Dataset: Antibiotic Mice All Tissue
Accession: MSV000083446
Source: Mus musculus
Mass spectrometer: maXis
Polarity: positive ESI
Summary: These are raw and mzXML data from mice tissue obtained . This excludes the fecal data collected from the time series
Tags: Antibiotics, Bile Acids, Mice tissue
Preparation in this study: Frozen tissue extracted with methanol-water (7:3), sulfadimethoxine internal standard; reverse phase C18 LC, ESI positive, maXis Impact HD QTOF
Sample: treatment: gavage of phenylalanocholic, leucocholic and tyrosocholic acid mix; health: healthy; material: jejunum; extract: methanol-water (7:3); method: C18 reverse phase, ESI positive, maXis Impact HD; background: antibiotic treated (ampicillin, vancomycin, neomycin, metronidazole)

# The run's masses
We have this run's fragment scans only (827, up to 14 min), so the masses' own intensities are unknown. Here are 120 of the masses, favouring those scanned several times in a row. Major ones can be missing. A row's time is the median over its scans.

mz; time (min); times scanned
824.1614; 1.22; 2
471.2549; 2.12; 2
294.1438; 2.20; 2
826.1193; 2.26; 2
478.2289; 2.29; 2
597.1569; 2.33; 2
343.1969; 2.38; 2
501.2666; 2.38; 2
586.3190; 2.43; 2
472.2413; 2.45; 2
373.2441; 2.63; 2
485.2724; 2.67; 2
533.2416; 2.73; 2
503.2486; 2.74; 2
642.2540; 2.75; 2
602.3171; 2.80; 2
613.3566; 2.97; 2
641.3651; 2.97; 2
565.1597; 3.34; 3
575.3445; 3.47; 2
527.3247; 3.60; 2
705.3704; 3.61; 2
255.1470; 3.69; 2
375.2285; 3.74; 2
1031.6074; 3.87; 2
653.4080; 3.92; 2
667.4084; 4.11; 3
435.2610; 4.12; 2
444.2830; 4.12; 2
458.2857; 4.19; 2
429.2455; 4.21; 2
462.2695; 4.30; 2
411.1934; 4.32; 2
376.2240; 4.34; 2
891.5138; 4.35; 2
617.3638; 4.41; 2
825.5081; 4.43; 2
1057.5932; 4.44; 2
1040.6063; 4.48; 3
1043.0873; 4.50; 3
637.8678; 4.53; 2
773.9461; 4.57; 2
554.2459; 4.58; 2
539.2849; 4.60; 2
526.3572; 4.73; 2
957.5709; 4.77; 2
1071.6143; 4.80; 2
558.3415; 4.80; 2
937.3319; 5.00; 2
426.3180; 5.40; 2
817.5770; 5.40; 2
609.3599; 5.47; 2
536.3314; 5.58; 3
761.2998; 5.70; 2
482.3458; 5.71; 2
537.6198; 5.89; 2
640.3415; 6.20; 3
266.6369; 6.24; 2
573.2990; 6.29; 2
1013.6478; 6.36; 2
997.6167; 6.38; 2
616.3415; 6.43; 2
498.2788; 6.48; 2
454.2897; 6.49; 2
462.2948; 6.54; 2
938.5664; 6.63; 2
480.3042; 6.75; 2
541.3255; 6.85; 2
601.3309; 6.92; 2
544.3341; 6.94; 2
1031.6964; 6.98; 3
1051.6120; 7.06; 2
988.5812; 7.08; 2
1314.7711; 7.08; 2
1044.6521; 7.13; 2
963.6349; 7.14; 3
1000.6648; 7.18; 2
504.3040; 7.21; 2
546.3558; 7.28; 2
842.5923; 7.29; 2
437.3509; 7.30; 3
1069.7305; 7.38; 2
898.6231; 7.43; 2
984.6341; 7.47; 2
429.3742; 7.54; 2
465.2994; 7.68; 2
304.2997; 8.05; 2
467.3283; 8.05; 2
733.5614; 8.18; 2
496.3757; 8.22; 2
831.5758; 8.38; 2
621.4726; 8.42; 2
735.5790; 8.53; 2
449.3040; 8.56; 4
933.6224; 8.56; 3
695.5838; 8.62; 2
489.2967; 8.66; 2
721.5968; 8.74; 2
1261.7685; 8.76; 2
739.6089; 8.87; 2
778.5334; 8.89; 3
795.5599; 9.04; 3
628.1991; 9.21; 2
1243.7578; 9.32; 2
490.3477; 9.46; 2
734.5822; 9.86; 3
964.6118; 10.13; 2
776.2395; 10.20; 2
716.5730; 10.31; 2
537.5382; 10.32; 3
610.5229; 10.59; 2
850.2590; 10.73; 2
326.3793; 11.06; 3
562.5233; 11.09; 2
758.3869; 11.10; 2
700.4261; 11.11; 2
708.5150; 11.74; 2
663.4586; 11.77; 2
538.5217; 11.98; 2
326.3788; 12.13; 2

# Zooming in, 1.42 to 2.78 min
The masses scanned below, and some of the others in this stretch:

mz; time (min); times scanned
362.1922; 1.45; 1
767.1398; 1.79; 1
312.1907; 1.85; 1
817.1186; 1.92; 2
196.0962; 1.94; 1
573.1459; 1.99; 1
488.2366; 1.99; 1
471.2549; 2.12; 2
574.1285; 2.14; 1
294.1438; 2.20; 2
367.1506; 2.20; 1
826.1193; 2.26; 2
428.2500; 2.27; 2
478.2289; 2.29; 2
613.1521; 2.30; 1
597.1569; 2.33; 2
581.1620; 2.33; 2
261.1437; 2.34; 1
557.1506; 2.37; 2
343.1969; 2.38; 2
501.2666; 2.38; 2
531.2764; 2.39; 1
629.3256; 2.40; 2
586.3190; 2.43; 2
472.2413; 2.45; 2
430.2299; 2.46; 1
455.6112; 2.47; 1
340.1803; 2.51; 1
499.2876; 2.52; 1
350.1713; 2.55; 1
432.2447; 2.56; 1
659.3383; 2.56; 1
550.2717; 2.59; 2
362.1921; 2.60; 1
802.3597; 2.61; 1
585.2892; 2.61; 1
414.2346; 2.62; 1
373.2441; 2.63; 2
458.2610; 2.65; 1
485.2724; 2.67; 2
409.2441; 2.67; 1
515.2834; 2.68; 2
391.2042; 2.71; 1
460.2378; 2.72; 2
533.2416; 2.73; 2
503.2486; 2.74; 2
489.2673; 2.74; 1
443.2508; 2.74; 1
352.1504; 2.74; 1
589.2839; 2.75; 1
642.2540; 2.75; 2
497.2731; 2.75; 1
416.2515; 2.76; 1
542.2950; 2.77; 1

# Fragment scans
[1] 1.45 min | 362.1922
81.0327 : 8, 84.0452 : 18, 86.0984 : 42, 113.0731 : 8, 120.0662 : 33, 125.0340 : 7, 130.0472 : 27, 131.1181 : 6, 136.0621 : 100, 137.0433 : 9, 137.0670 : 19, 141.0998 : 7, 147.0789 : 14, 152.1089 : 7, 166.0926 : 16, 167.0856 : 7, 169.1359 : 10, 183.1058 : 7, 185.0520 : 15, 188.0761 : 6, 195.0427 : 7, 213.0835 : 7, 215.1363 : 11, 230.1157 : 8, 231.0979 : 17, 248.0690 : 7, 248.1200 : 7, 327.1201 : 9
Likely formula C15H27N3O7 ([M+H]+, ion C15H28N3O7+). Likely class: Polypeptides. This scan alone may not settle the call.
Fragment ions:
  81.0327 C5H5O+
  84.0452 C4H6NO+
  120.0662 C4H10NO3+
  125.0340 C5H5N2O2+
  131.1181 C6H15N2O+
  136.0621 C4H10NO4+
  137.0433 C4H9O5+
  167.0856 C13H11+
  231.0979 C9H15N2O5+

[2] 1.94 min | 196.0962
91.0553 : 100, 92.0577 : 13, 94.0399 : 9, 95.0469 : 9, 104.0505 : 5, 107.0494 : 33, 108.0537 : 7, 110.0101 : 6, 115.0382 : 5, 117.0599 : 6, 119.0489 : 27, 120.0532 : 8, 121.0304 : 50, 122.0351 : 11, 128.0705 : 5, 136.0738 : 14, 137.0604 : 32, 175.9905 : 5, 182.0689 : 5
Likely Tyrosine methyl ester, COC(=O)C(N)Cc1ccc(O)cc1 or a close isomer (C10H13NO3, [M+H]+). Likely class: Carboxylic acids and derivatives.
Chance of each structure for C10H13NO3 [M+H]+:
  Tyrosine methyl ester, COC(=O)C(N)Cc1ccc(O)cc1: 0.47
  none of these: 0.53
Fragment ions:
  91.0553 C7H7+
  104.0505 C7H6N+ (loss of C3H8O3)
  107.0494 C7H7O+ (loss of C3H7NO2)
  115.0382 C5H7O3+ (loss of C5H7N)
  119.0489 C8H7O+ (loss of C2H7NO2)
  128.0705 C6H10NO2+ (loss of C4H4O)
  136.0738 C8H10NO+ (loss of C2H4O2)
  137.0604 C8H9O2+ (loss of C2H5NO)

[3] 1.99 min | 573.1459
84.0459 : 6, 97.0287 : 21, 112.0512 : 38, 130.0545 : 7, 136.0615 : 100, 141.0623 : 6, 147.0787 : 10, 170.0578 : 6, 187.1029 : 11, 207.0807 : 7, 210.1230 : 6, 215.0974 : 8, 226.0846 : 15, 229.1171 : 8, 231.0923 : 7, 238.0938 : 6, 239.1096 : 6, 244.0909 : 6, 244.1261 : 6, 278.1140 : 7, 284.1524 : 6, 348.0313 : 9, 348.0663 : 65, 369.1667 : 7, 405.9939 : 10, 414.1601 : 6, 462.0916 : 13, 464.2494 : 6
Likely CpA, Nc1ccn(C2OC(CO)C(OP(=O)(O)OCC3OC(n4cnc5c(N)ncnc54)C(O)C3O)C2O)c(=O)n1 or a close isomer (C19H25N8O11P, [M+H]+).
Chance of each structure for C19H25N8O11P [M+H]+:
  CpA, Nc1ccn(C2OC(CO)C(OP(=O)(O)OCC3OC(n4cnc5c(N)ncnc54)C(O)C3O)C2O)c(=O)n1: 0.10
  Nc1ccn(C2OC(COP(=O)(O)OC3C(CO)OC(n4cnc5c(N)ncnc54)C3O)C(O)C2O)c(=O)n1: 0.09
  Nc1ccn(C2OC(CO)C(O)C2OP(=O)(O)OCC2OC(n3cnc4c(N)ncnc43)C(O)C2O)c(=O)n1: 0.09
  Nc1ccn(C2OC(COP(=O)(O)OC3C(O)C(CO)OC3n3cnc4c(N)ncnc43)C(O)C2O)c(=O)n1: 0.05
  none of these: 0.67
Fragment ions:
  84.0459 C4H6NO+
  97.0287 C5H5O2+

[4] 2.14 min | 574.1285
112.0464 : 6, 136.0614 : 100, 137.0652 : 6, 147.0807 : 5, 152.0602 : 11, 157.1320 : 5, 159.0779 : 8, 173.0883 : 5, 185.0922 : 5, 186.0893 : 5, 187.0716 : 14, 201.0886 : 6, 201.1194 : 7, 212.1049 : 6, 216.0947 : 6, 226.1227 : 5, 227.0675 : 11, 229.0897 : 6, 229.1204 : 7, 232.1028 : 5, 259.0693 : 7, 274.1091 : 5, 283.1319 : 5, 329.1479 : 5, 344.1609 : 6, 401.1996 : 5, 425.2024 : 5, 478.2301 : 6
Ion formula probably C19H25N7O12P+.
Chance of each structure for C19H24N7O12P [M+H]+:
  Nc1ncnc2c1ncn2C1OC(CO)C(OP(=O)(O)OCC2OC(n3ccc(=O)[nH]c3=O)C(O)C2O)C1O: 0.40
  none of these: 0.60
Fragment ions:
  232.1028 C7H14N5O4+

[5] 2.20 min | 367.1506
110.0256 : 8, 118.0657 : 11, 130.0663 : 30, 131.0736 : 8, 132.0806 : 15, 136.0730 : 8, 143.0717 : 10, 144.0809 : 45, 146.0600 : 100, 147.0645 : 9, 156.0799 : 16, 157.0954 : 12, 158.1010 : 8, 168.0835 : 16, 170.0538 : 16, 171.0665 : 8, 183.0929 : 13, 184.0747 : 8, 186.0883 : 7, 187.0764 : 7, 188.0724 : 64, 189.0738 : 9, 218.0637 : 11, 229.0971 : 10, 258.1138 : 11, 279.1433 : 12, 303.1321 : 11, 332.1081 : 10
Likely 1-beta-D-Glucopyranosyl-L-tryptophan, NC(Cc1cn(C2OC(CO)C(O)C(O)C2O)c2ccccc12)C(=O)O or a close isomer (C17H22N2O7, [M+H]+). Likely class: Nucleoside and nucleotide analogues.
Chance of each structure for C17H22N2O7 [M+H]+:
  1-beta-D-Glucopyranosyl-L-tryptophan, NC(Cc1cn(C2OC(CO)C(O)C(O)C2O)c2ccccc12)C(=O)O: 0.33
  Tryptophan 2-C-mannoside, NC(Cc1c(C2OC(CO)C(O)C(O)C2O)[nH]c2ccccc12)C(=O)O: 0.25
  NC(Cc1c[nH]c2ccccc12)C(=O)OC1C(O)OC(CO)C(O)C1O: 0.05
  O=C(O)C(Cc1c[nH]c2ccccc12)NC1OC(CO)C(O)C(O)C1O: 0.03
  none of these: 0.34
Fragment ions:
  118.0657 C8H8N+
  130.0663 C9H8N+
  132.0806 C9H10N+
  143.0717 C7H11O3+
  144.0809 C10H10N+
  146.0600 C9H8NO+
  156.0799 C11H10N+
  157.0954 C7H13N2O2+
  171.0665 C8H11O4+
  183.0929 C12H11N2+
  184.0747 C12H10NO+
  187.0764 C12H11O2+
  188.0724 C11H10NO2+
  218.0637 C8H12NO6+
  229.0971 C13H13N2O2+
  258.1138 C15H16NO3+
  303.1321 C16H19N2O4+ (loss of CH2O2 + H2O)

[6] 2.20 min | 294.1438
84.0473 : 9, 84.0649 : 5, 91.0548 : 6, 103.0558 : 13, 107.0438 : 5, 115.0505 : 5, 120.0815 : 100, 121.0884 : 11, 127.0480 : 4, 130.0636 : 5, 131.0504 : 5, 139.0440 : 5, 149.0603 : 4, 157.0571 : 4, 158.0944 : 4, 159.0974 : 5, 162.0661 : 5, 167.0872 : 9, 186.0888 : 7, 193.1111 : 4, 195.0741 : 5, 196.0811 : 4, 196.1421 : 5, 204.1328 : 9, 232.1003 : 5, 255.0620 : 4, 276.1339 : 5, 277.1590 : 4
Ion formula probably C14H20N3O4+. This scan alone may not settle the call.
Chance of each structure for C14H19N3O4 [M+H]+:
  Gln-Phe, NC(=O)CCC(N)C(=O)NC(Cc1ccccc1)C(=O)O: 0.42
  none of these: 0.58
Fragment ions:
  91.0548 C7H7+
  103.0558 C8H7+
  107.0438 C2H7N2O3+
  115.0505 C4H7N2O2+
  120.0815 C8H10N+
  130.0636 C9H8N+
  131.0504 C9H7O+
  149.0603 C9H9O2+
  162.0661 C8H8N3O+
  167.0872 C13H11+
  195.0741 C9H11N2O3+ (loss of C5H9NO)
  196.1421 C10H18N3O+ (loss of C4H2O3)
  276.1339 C14H18N3O3+ (loss of H2O)

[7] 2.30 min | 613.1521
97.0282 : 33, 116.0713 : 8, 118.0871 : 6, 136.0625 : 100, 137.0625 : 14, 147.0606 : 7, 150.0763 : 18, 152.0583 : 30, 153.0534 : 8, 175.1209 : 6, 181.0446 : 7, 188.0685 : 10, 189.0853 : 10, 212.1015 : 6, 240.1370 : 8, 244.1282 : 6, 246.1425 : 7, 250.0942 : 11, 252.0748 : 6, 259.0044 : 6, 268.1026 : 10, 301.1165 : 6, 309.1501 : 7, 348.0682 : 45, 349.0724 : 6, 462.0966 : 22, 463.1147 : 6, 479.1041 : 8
Likely formula C20H25N10O11P ([M+H]+, ion C20H26N10O11P+).
Chance of each structure for C20H25N10O11P [M+H]+:
  Nc1nc2c(ncn2C2OC(COP(=O)(O)OC3C(CO)OC(n4cnc5c(N)ncnc54)C3O)C(O)C2O)c(=O)[nH]1: 0.20
  Nc1nc2c(ncn2C2OC(CO)C(OP(=O)(O)OCC3OC(n4cnc5c(N)ncnc54)C(O)C3O)C2O)c(=O)[nH]1: 0.17
  Nc1nc2c(ncn2C2OC(CO)C(O)C2OP(=O)(O)OCC2OC(n3cnc4c(N)ncnc43)C(O)C2O)c(=O)[nH]1: 0.14
  COC1OC(n2cnc3c(=O)[nH]c(N)nc32)C(O)C1OP(=O)(O)OCC1OC(n2cnc3c(N)ncnc32)C(O)C1O: 0.04
  Nc1ncc2ncn(C3OC(COP(=O)(O)OC4C(O)C(CO)OC4n4cnc5c(=O)[nH]c(N)nc54)C(O)C3O)c2n1: 0.03
  none of these: 0.42
Fragment ions:
  97.0282 C5H5O2+
  116.0713 C5H10NO2+
  118.0871 C5H12NO2+
  181.0446 C4H9N2O6+

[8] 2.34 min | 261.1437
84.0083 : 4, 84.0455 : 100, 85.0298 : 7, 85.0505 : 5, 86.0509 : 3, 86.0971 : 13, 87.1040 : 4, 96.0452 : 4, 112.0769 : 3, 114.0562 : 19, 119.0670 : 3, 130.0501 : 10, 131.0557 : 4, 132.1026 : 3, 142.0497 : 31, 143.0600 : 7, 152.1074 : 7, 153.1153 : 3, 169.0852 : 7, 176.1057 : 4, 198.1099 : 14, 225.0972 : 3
Likely gamma-Glutamylleucine, CC(C)CC(NC(=O)CCC(N)C(=O)O)C(=O)O or a close isomer (C11H20N2O5, [M+H]+).
Chance of each structure for C11H20N2O5 [M+H]+:
  gamma-Glutamylleucine, CC(C)CC(NC(=O)CCC(N)C(=O)O)C(=O)O: 0.46
  gamma-Glu-Ile, CCC(C)C(NC(=O)CCC(N)C(=O)O)C(=O)O: 0.05
  CC(C)CC(NC(CCC(N)=O)C(=O)O)C(=O)O: 0.04
  Glu-Leu, CC(C)CC(NC(=O)C(N)CCC(=O)O)C(=O)O: 0.03
  none of these: 0.42
Fragment ions:
  84.0455 C4H6NO+
  85.0298 C4H5O2+
  86.0971 C5H12N+
  96.0452 C5H6NO+
  114.0562 C5H8NO2+
  130.0501 C5H8NO3+
  142.0497 C6H8NO3+
  143.0600 C9H7N2+
  152.1074 C9H14NO+
  169.0852 C9H13O3+ (loss of C2H8N2O2)

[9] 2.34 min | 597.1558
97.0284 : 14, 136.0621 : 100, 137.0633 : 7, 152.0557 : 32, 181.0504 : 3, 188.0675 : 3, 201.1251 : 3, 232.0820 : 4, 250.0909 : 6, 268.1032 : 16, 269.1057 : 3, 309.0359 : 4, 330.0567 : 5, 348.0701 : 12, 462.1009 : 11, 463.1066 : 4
[M+H]+ of C20H25N10O10P; a weak lead is Nc1ncnc2c1ncn2C1OC(COP(=O)(O)OC2C(CO)OC(n3cnc4c(N)ncnc43)C2O)C(O)C1O or something close to it. Likely class: Purine nucleotides.
Chance of each structure for C20H25N10O10P [M+H]+:
  Nc1ncnc2c1ncn2C1OC(COP(=O)(O)OC2C(CO)OC(n3cnc4c(N)ncnc43)C2O)C(O)C1O: 0.32
  Nc1ncnc2c1ncn2C1OC(COP(=O)(O)OC2C(O)C(CO)OC2n2cnc3c(N)ncnc32)C(O)C1O: 0.10
  Nc1ncnc2c1ncn2C1OC(COP(=O)(O)OCC2OC(n3cnc4c(N)ncnc43)C(O)C2O)C(O)C1O: 0.04
  COC1OC(n2cnc3c(N)ncnc32)C(O)C1OP(=O)(O)OCC1OC(n2cnc3c(N)ncnc32)C(O)C1O: 0.04
  none of these: 0.50
Fragment ions:
  97.0284 C5H5O2+

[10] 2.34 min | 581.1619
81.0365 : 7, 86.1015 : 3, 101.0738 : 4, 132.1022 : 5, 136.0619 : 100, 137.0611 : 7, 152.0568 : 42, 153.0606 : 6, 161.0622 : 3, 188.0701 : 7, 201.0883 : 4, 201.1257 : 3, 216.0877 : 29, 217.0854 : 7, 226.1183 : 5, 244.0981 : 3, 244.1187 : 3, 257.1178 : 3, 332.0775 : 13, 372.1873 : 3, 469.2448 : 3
[M+H]+ of C20H25N10O9P; a weak lead is Nc1nc2c(ncn2C2CC(OP(=O)(O)OCC3OC(n4cnc5c(N)ncnc54)CC3O)C(CO)O2)c(=O)[nH]1 or something close to it.
Chance of each structure for C20H25N10O9P [M+H]+:
  Nc1nc2c(ncn2C2CC(OP(=O)(O)OCC3OC(n4cnc5c(N)ncnc54)CC3O)C(CO)O2)c(=O)[nH]1: 0.23
  Nc1nc2c(ncn2C2CC(O)C(COP(=O)(O)OC3CC(n4cnc5c(N)ncnc54)OC3CO)O2)c(=O)[nH]1: 0.21
  Nc1nc2c(ncn2C2CC(O)C(COP(=O)(O)OCC3OC(n4cnc5c(N)ncnc54)CC3O)O2)c(=O)[nH]1: 0.06
  none of these: 0.50
Fragment ions:
  132.1022 C6H14NO2+
  137.0611 C8H9O2+

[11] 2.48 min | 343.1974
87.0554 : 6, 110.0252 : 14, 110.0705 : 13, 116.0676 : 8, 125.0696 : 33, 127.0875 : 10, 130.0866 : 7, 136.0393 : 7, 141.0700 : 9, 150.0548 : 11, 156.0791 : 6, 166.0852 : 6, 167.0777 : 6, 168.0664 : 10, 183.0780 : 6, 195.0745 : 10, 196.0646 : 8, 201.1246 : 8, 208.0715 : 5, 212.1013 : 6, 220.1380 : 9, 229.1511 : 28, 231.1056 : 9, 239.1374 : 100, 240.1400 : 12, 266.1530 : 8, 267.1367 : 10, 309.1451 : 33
Likely formula C15H26N4O5 ([M+H]+, ion C15H27N4O5+).
Fragment ions:
  87.0554 C3H7N2O+
  110.0252 C5H4NO2+
  110.0705 C5H8N3+
  125.0696 C6H9N2O+
  127.0875 C6H11N2O+
  130.0866 C6H12NO2+
  136.0393 C7H6NO2+
  141.0700 C11H9+
  150.0548 C8H8NO2+
  156.0791 C11H10N+
  166.0852 C9H12NO2+
  168.0664 C8H10NO3+
  183.0780 C8H11N2O3+
  201.1246 C9H17N2O3+
  212.1013 C9H14N3O3+
  266.1530 C13H20N3O3+ (loss of C2H7NO2)
  267.1367 C13H19N2O4+ (loss of C2H8N2O)

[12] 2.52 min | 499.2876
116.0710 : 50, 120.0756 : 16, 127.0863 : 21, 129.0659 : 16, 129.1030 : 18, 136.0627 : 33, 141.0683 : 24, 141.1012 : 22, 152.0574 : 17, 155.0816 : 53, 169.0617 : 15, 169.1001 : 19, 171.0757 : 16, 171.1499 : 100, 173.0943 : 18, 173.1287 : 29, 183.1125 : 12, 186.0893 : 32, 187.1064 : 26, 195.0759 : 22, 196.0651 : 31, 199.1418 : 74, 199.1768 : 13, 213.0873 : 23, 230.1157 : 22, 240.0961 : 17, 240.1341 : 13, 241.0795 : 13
Ion formula probably C22H39N6O7+. This spectrum alone may not be enough to confirm it.
Chance of each structure for C22H38N6O7 [M+H]+:
  CC(C)C(N)C(=O)NC(C(=O)NCC(=O)N1CCCC1C(=O)NC(CCC(N)=O)C(=O)O)C(C)C (in silico): 0.11
  none of these: 0.89
Fragment ions:
  116.0710 C5H10NO2+
  120.0756 C3H10N3O2+
  127.0863 C6H11N2O+
  129.0659 C5H9N2O2+
  129.1030 C6H13N2O+
  136.0627 C5H6N5+
  141.0683 C11H9+
  141.1012 C7H13N2O+
  152.0574 C5H6N5O+
  155.0816 C7H11N2O2+
  169.0617 C7H9N2O3+
  169.1001 C13H13+
  171.0757 C7H11N2O3+
  171.1499 C9H19N2O+
  173.1287 C8H17N2O2+
  183.1125 C9H15N2O2+
  195.0759 C9H11N2O3+
  240.1341 C11H18N3O3+

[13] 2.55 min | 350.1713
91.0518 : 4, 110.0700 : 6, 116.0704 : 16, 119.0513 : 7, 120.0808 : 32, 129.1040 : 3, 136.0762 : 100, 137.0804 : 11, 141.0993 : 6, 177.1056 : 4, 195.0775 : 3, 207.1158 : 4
[M+H]+ of C17H23N3O5; a weak lead is Ala-Tyr-Pro, CC(N)C(=O)NC(Cc1ccc(O)cc1)C(=O)N1CCCC1C(=O)O or something close to it. Likely class: Carboxylic acids and derivatives.
Chance of each structure for C17H23N3O5 [M+H]+:
  Ala-Tyr-Pro, CC(N)C(=O)NC(Cc1ccc(O)cc1)C(=O)N1CCCC1C(=O)O: 0.25
  Tyr-Ala-Pro, CC(NC(=O)C(N)Cc1ccc(O)cc1)C(=O)N1CCCC1C(=O)O: 0.14
  none of these: 0.61
Fragment ions:
  110.0700 C5H8N3+
  116.0704 C5H10NO2+
  120.0808 C8H10N+
  136.0762 C8H10NO+

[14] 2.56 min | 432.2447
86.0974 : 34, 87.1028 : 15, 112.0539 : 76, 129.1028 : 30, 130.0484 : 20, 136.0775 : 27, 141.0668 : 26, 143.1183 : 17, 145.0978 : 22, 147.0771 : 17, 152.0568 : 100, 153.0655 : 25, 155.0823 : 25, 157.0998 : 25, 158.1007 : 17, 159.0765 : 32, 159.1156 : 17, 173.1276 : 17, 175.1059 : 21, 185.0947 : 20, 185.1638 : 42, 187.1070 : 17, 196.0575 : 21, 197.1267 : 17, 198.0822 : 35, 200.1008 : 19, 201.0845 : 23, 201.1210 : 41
Composition C18H34N5O7+; not identified further. Another ion of the same compound would help confirm this.
Fragment ions:
  86.0974 C5H12N+
  129.1028 C6H13N2O+
  136.0775 C8H10NO+
  141.0668 C6H9N2O2+
  143.1183 C7H15N2O+
  145.0978 C6H13N2O2+
  147.0771 C5H11N2O3+
  153.0655 C7H9N2O2+
  155.0823 C7H11N2O2+
  157.0998 C12H13+
  159.0765 C6H11N2O3+
  159.1156 C12H15+
  173.1276 C8H17N2O2+
  185.1638 C10H21N2O+
  187.1070 C8H15N2O3+
  196.0575 C4H10N3O6+

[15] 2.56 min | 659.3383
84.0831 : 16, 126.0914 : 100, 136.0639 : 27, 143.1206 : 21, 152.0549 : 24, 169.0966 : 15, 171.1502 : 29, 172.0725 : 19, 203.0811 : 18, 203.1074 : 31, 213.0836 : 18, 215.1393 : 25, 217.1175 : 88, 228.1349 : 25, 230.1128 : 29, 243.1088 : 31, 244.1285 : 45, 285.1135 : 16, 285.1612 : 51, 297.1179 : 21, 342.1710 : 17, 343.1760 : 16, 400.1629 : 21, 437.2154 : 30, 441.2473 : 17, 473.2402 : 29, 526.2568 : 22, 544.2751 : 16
Ion formula probably C27H47N8O11+. This spectrum alone may not be enough to confirm it.
Fragment ions:
  126.0914 C7H12NO+
  169.0966 C8H13N2O2+
  171.1502 C9H19N2O+
  172.0725 C6H10N3O3+
  203.1074 C13H15O2+
  215.1393 C10H19N2O3+
  228.1349 C10H18N3O3+

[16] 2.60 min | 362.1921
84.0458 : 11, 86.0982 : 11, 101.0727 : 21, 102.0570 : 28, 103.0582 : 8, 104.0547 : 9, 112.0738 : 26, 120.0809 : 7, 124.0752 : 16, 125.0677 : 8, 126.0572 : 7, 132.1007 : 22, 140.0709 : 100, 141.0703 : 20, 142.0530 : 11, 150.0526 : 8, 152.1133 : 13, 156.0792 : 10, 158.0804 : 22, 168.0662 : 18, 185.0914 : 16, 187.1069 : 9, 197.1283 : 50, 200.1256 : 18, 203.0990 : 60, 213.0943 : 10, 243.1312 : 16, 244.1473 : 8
Ion formula probably C15H28N3O7+. Another ion of the same compound would help confirm this.
Fragment ions:
  84.0458 C4H6NO+
  86.0982 C5H12N+
  101.0727 C4H9N2O+
  112.0738 C6H10NO+
  120.0809 C8H10N+
  124.0752 C7H10NO+
  132.1007 C6H14NO2+
  140.0709 C7H10NO2+
  141.0703 C11H9+
  156.0792 C11H10N+
  158.0804 C7H12NO3+
  168.0662 C8H10NO3+
  185.0914 C8H13N2O3+
  187.1069 C8H15N2O3+
  197.1283 C10H17N2O2+
  243.1312 C11H19N2O4+

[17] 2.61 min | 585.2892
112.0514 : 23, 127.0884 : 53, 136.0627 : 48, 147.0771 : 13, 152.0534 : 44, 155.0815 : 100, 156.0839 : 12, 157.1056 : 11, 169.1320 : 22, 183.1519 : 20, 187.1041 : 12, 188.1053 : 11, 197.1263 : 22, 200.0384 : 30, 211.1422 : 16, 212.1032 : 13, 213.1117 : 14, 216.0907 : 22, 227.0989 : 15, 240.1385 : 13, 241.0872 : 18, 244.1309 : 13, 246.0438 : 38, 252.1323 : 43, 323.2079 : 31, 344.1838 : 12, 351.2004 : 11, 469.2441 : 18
Ion formula probably C25H41N6O10+. This scan alone may not settle the call.
Chance of each structure for C25H40N6O10 [M+H]+:
  CC(C)C(NC(=O)C1CCCN1C(=O)C1CCCN1C(=O)CN)C(=O)NC(CO)C(=O)NC(CCC(=O)O)C(=O)O (in silico): 0.12
  none of these: 0.88
Fragment ions:
  112.0514 C4H6N3O+
  127.0884 C6H11N2O+
  136.0627 C5H6N5+
  147.0771 C5H11N2O3+
  155.0815 C7H11N2O2+
  212.1032 C9H14N3O3+
  227.0989 C5H15N4O6+
  240.1385 C16H18NO+

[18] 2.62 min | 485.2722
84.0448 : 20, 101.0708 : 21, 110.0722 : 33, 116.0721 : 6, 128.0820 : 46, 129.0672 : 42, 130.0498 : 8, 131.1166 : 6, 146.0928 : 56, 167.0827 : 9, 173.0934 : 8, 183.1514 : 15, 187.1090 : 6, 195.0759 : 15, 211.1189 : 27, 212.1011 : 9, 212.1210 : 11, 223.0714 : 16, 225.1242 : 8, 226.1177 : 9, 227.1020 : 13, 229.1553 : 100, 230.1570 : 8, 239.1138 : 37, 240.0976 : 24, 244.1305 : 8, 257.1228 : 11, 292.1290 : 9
Ion formula probably C21H37N6O7+. Another ion of the same compound would help confirm this.
Fragment ions:
  84.0448 C4H6NO+
  101.0708 C4H9N2O+
  110.0722 C5H8N3+
  116.0721 C5H10NO2+
  128.0820 C5H10N3O+
  129.0672 C5H9N2O2+
  130.0498 C5H8NO3+
  146.0928 C5H12N3O2+
  167.0827 C8H11N2O2+
  173.0934 C7H13N2O3+
  187.1090 C8H15N2O3+
  195.0759 C9H11N2O3+
  225.1242 C11H17N2O3+
  226.1177 C10H16N3O3+
  229.1553 C11H21N2O3+
  240.0976 C10H14N3O4+
  292.1290 C14H18N3O4+

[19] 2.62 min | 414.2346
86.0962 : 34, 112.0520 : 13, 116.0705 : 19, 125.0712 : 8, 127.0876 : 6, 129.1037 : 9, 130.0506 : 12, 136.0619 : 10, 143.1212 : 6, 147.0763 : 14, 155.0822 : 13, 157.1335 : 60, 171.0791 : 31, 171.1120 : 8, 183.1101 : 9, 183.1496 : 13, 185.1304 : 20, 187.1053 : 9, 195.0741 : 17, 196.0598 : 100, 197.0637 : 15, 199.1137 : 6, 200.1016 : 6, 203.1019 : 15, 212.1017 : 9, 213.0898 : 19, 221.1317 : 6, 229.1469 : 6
Likely formula C18H31N5O6 ([M+H]+, ion C18H32N5O6+). Likely class: Polypeptides.
Chance of each structure for C18H31N5O6 [M+H]+:
  CC(C)CC(NC(=O)C(C)N)C(=O)NC(CC(N)=O)C(=O)N1CCCC1C(=O)O (in silico): 0.08
  CCC(C)C(NC(=O)C(C)N)C(=O)NC(CC(N)=O)C(=O)N1CCCC1C(=O)O (in silico): 0.05
  none of these: 0.87
Fragment ions:
  86.0962 C5H12N+
  116.0705 C5H10NO2+
  125.0712 C6H9N2O+
  127.0876 C6H11N2O+
  129.1037 C6H13N2O+
  130.0506 C5H8NO3+
  147.0763 C5H11N2O3+
  155.0822 C7H11N2O2+
  157.1335 C8H17N2O+
  171.1120 C8H15N2O2+
  183.1101 C4H15N4O4+
  183.1496 C10H19N2O+
  199.1137 C14H15O+
  200.1016 C8H14N3O3+
  203.1019 C8H15N2O4+
  212.1017 C9H14N3O3+
  213.0898 C14H13O2+

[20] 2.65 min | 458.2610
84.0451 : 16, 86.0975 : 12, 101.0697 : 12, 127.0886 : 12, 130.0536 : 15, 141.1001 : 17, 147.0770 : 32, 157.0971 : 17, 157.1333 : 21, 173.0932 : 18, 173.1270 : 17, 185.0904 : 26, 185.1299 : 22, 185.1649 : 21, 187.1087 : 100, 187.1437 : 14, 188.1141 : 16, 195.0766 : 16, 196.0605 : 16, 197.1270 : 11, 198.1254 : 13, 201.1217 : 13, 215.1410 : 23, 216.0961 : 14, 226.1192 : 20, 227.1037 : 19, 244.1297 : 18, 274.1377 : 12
Likely formula C20H35N5O7 ([M+H]+, ion C20H36N5O7+). Likely class: Polypeptides. This scan alone may not settle the call.
Chance of each structure for C20H35N5O7 [M+H]+:
  CC(C)CC(NC(=O)C(C)N)C(=O)NC(C)C(=O)N1CCCC1C(=O)NC(CO)C(=O)O (in silico): 0.10
  CCC(C)C(NC(=O)C(C)N)C(=O)NC(C)C(=O)N1CCCC1C(=O)NC(CO)C(=O)O (in silico): 0.04
  none of these: 0.86
Fragment ions:
  84.0451 C4H6NO+
  86.0975 C5H12N+
  147.0770 C5H11N2O3+
  157.0971 C7H13N2O2+
  157.1333 C8H17N2O+
  173.0932 C7H13N2O3+
  185.1299 C9H17N2O2+
  185.1649 C10H21N2O+
  187.1087 C8H15N2O3+
  187.1437 C9H19N2O2+
  195.0766 C9H11N2O3+
  226.1192 C10H16N3O3+
  227.1037 C10H15N2O4+
  244.1297 C10H18N3O4+

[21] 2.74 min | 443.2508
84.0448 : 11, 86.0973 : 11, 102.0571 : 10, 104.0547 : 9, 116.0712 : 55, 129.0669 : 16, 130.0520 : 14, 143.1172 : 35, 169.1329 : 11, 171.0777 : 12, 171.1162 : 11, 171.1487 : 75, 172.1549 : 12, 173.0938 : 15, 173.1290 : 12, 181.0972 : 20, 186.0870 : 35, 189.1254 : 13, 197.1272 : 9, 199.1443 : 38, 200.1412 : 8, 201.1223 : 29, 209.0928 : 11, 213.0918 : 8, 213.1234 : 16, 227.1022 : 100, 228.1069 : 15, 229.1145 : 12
Likely formula C20H34N4O7 ([M+H]+, ion C20H35N4O7+).
Chance of each structure for C20H34N4O7 [M+H]+:
  CC(C)C(N)C(=O)NC(C(=O)NC(CCC(=O)O)C(=O)N1CCCC1C(=O)O)C(C)C (in silico): 0.15
  CCC(C)C(NC(=O)C(C)(C)N)C(=O)NC(CCC(=O)O)C(=O)N1CCCC1C(=O)O (in silico): 0.04
  none of these: 0.81
Fragment ions:
  84.0448 C4H6NO+
  86.0973 C5H12N+
  116.0712 C5H10NO2+
  129.0669 C5H9N2O2+
  143.1172 C7H15N2O+
  169.1329 C9H17N2O+
  171.0777 C7H11N2O3+
  171.1162 C13H15+
  171.1487 C9H19N2O+
  173.0938 C7H13N2O3+
  173.1290 C8H17N2O2+
  181.0972 C9H13N2O2+
  186.0870 C7H12N3O3+
  197.1272 C10H17N2O2+
  199.1443 C10H19N2O2+
  201.1223 C9H17N2O3+
  209.0928 C10H13N2O3+
  213.0918 C14H13O2+
  213.1234 C10H17N2O3+
  227.1022 C10H15N2O4+
  229.1145 C5H17N4O6+

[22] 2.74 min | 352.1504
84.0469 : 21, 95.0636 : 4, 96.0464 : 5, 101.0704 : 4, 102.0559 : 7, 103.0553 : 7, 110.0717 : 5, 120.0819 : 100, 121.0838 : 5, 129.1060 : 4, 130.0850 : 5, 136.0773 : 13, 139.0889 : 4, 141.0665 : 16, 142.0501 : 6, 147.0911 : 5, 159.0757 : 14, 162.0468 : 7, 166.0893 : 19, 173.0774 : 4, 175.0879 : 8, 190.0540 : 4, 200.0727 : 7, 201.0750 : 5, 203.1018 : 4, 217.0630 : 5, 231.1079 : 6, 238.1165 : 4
Likely formula C16H21N3O6 ([M+H]+, ion C16H22N3O6+).
Chance of each structure for C16H21N3O6 [M+H]+:
  Glu-Gly-Phe, NC(CCC(=O)O)C(=O)NCC(=O)NC(Cc1ccccc1)C(=O)O: 0.21
  Gly-Glu-Phe, NCC(=O)NC(CCC(=O)O)C(=O)NC(Cc1ccccc1)C(=O)O: 0.12
  Glu-Phe-Gly, NC(CCC(=O)O)C(=O)NC(Cc1ccccc1)C(=O)NCC(=O)O: 0.06
  Phe-Gly-Glu, NC(Cc1ccccc1)C(=O)NCC(=O)NC(CCC(=O)O)C(=O)O: 0.04
  none of these: 0.57
Fragment ions:
  101.0704 C4H9N2O+
  102.0559 C4H8NO2+
  103.0553 C8H7+
  110.0717 C5H8N3+
  120.0819 C8H10N+
  130.0850 C6H12NO2+
  136.0773 C8H10NO+
  141.0665 C6H9N2O2+
  142.0501 C6H8NO3+
  147.0911 C9H11N2+
  159.0757 C6H11N2O3+
  175.0879 C10H11N2O+
  200.0727 C12H10NO2+
  201.0750 C9H13O5+
  203.1018 C8H15N2O4+

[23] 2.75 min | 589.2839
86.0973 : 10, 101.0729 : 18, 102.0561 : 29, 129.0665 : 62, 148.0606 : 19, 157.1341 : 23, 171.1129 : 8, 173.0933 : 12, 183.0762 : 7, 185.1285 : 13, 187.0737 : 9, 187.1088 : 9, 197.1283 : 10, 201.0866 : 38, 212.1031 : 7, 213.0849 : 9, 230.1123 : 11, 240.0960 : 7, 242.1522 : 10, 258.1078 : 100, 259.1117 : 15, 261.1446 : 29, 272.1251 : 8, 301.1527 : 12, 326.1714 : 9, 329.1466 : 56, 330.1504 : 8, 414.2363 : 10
Likely formula C24H40N6O11 ([M+H]+, ion C24H41N6O11+).
Fragment ions:
  86.0973 C5H12N+
  102.0561 C4H8NO2+
  129.0665 C5H9N2O2+
  157.1341 C8H17N2O+
  171.1129 C8H15N2O2+
  173.0933 C7H13N2O3+
  183.0762 C8H11N2O3+
  185.1285 C9H17N2O2+
  187.1088 C8H15N2O3+
  197.1283 C10H17N2O2+
  212.1031 C9H14N3O3+
  230.1123 C9H16N3O4+
  258.1078 C10H16N3O5+
  326.1714 C15H24N3O5+

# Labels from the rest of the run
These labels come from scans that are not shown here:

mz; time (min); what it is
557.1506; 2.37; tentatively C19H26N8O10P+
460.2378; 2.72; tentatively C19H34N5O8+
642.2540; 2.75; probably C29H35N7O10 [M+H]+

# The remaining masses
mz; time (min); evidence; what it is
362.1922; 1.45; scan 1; probably C15H27N3O7 [M+H]+
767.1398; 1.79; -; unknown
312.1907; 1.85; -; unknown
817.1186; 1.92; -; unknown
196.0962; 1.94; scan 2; likely Tyrosine methyl ester or an isomer, C10H13NO3 [M+H]+
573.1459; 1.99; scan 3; likely CpA or an isomer, C19H25N8O11P [M+H]+
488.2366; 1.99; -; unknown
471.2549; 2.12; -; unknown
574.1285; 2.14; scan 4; tentatively C19H25N7O12P+
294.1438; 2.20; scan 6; tentatively C14H20N3O4+
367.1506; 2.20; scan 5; likely 1-beta-D-Glucopyranosyl-L-tryptophan or an isomer, C17H22N2O7 [M+H]+
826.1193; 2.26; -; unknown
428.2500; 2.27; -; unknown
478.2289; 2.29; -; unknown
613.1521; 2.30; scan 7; probably C20H25N10O11P [M+H]+
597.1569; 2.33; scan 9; tentatively Nc1ncnc2c1ncn2C1OC(COP(=O)(O)OC2C(CO)OC(n3cnc4c(N)ncnc43)C2O)C(O)C1O or an isomer, C20H25N10O10P [M+H]+
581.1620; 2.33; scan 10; tentatively Nc1nc2c(ncn2C2CC(OP(=O)(O)OCC3OC(n4cnc5c(N)ncnc54)CC3O)C(CO)O2)c(=O)[nH]1 or an isomer, C20H25N10O9P [M+H]+
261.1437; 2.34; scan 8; likely gamma-Glutamylleucine or an isomer, C11H20N2O5 [M+H]+
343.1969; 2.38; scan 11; probably C15H26N4O5 [M+H]+
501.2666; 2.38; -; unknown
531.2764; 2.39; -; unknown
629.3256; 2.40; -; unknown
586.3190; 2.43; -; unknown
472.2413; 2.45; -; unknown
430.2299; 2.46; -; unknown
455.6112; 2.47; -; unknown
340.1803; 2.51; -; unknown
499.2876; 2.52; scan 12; tentatively C22H39N6O7+
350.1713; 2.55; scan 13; tentatively Ala-Tyr-Pro or an isomer, C17H23N3O5 [M+H]+
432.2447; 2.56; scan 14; probably C18H34N5O7+
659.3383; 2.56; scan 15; tentatively C27H47N8O11+
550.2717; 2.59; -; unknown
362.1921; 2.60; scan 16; tentatively C15H28N3O7+
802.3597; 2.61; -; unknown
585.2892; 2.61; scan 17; tentatively C25H41N6O10+
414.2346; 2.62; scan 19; probably C18H31N5O6 [M+H]+
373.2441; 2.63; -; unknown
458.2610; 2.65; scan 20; probably C20H35N5O7 [M+H]+
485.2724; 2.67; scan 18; tentatively C21H37N6O7+
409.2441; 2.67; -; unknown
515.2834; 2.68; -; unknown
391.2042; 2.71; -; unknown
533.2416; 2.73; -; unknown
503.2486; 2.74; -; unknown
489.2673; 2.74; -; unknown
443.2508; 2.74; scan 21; probably C20H34N4O7 [M+H]+
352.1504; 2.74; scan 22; probably C16H21N3O6 [M+H]+
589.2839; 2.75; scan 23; probably C24H40N6O11 [M+H]+
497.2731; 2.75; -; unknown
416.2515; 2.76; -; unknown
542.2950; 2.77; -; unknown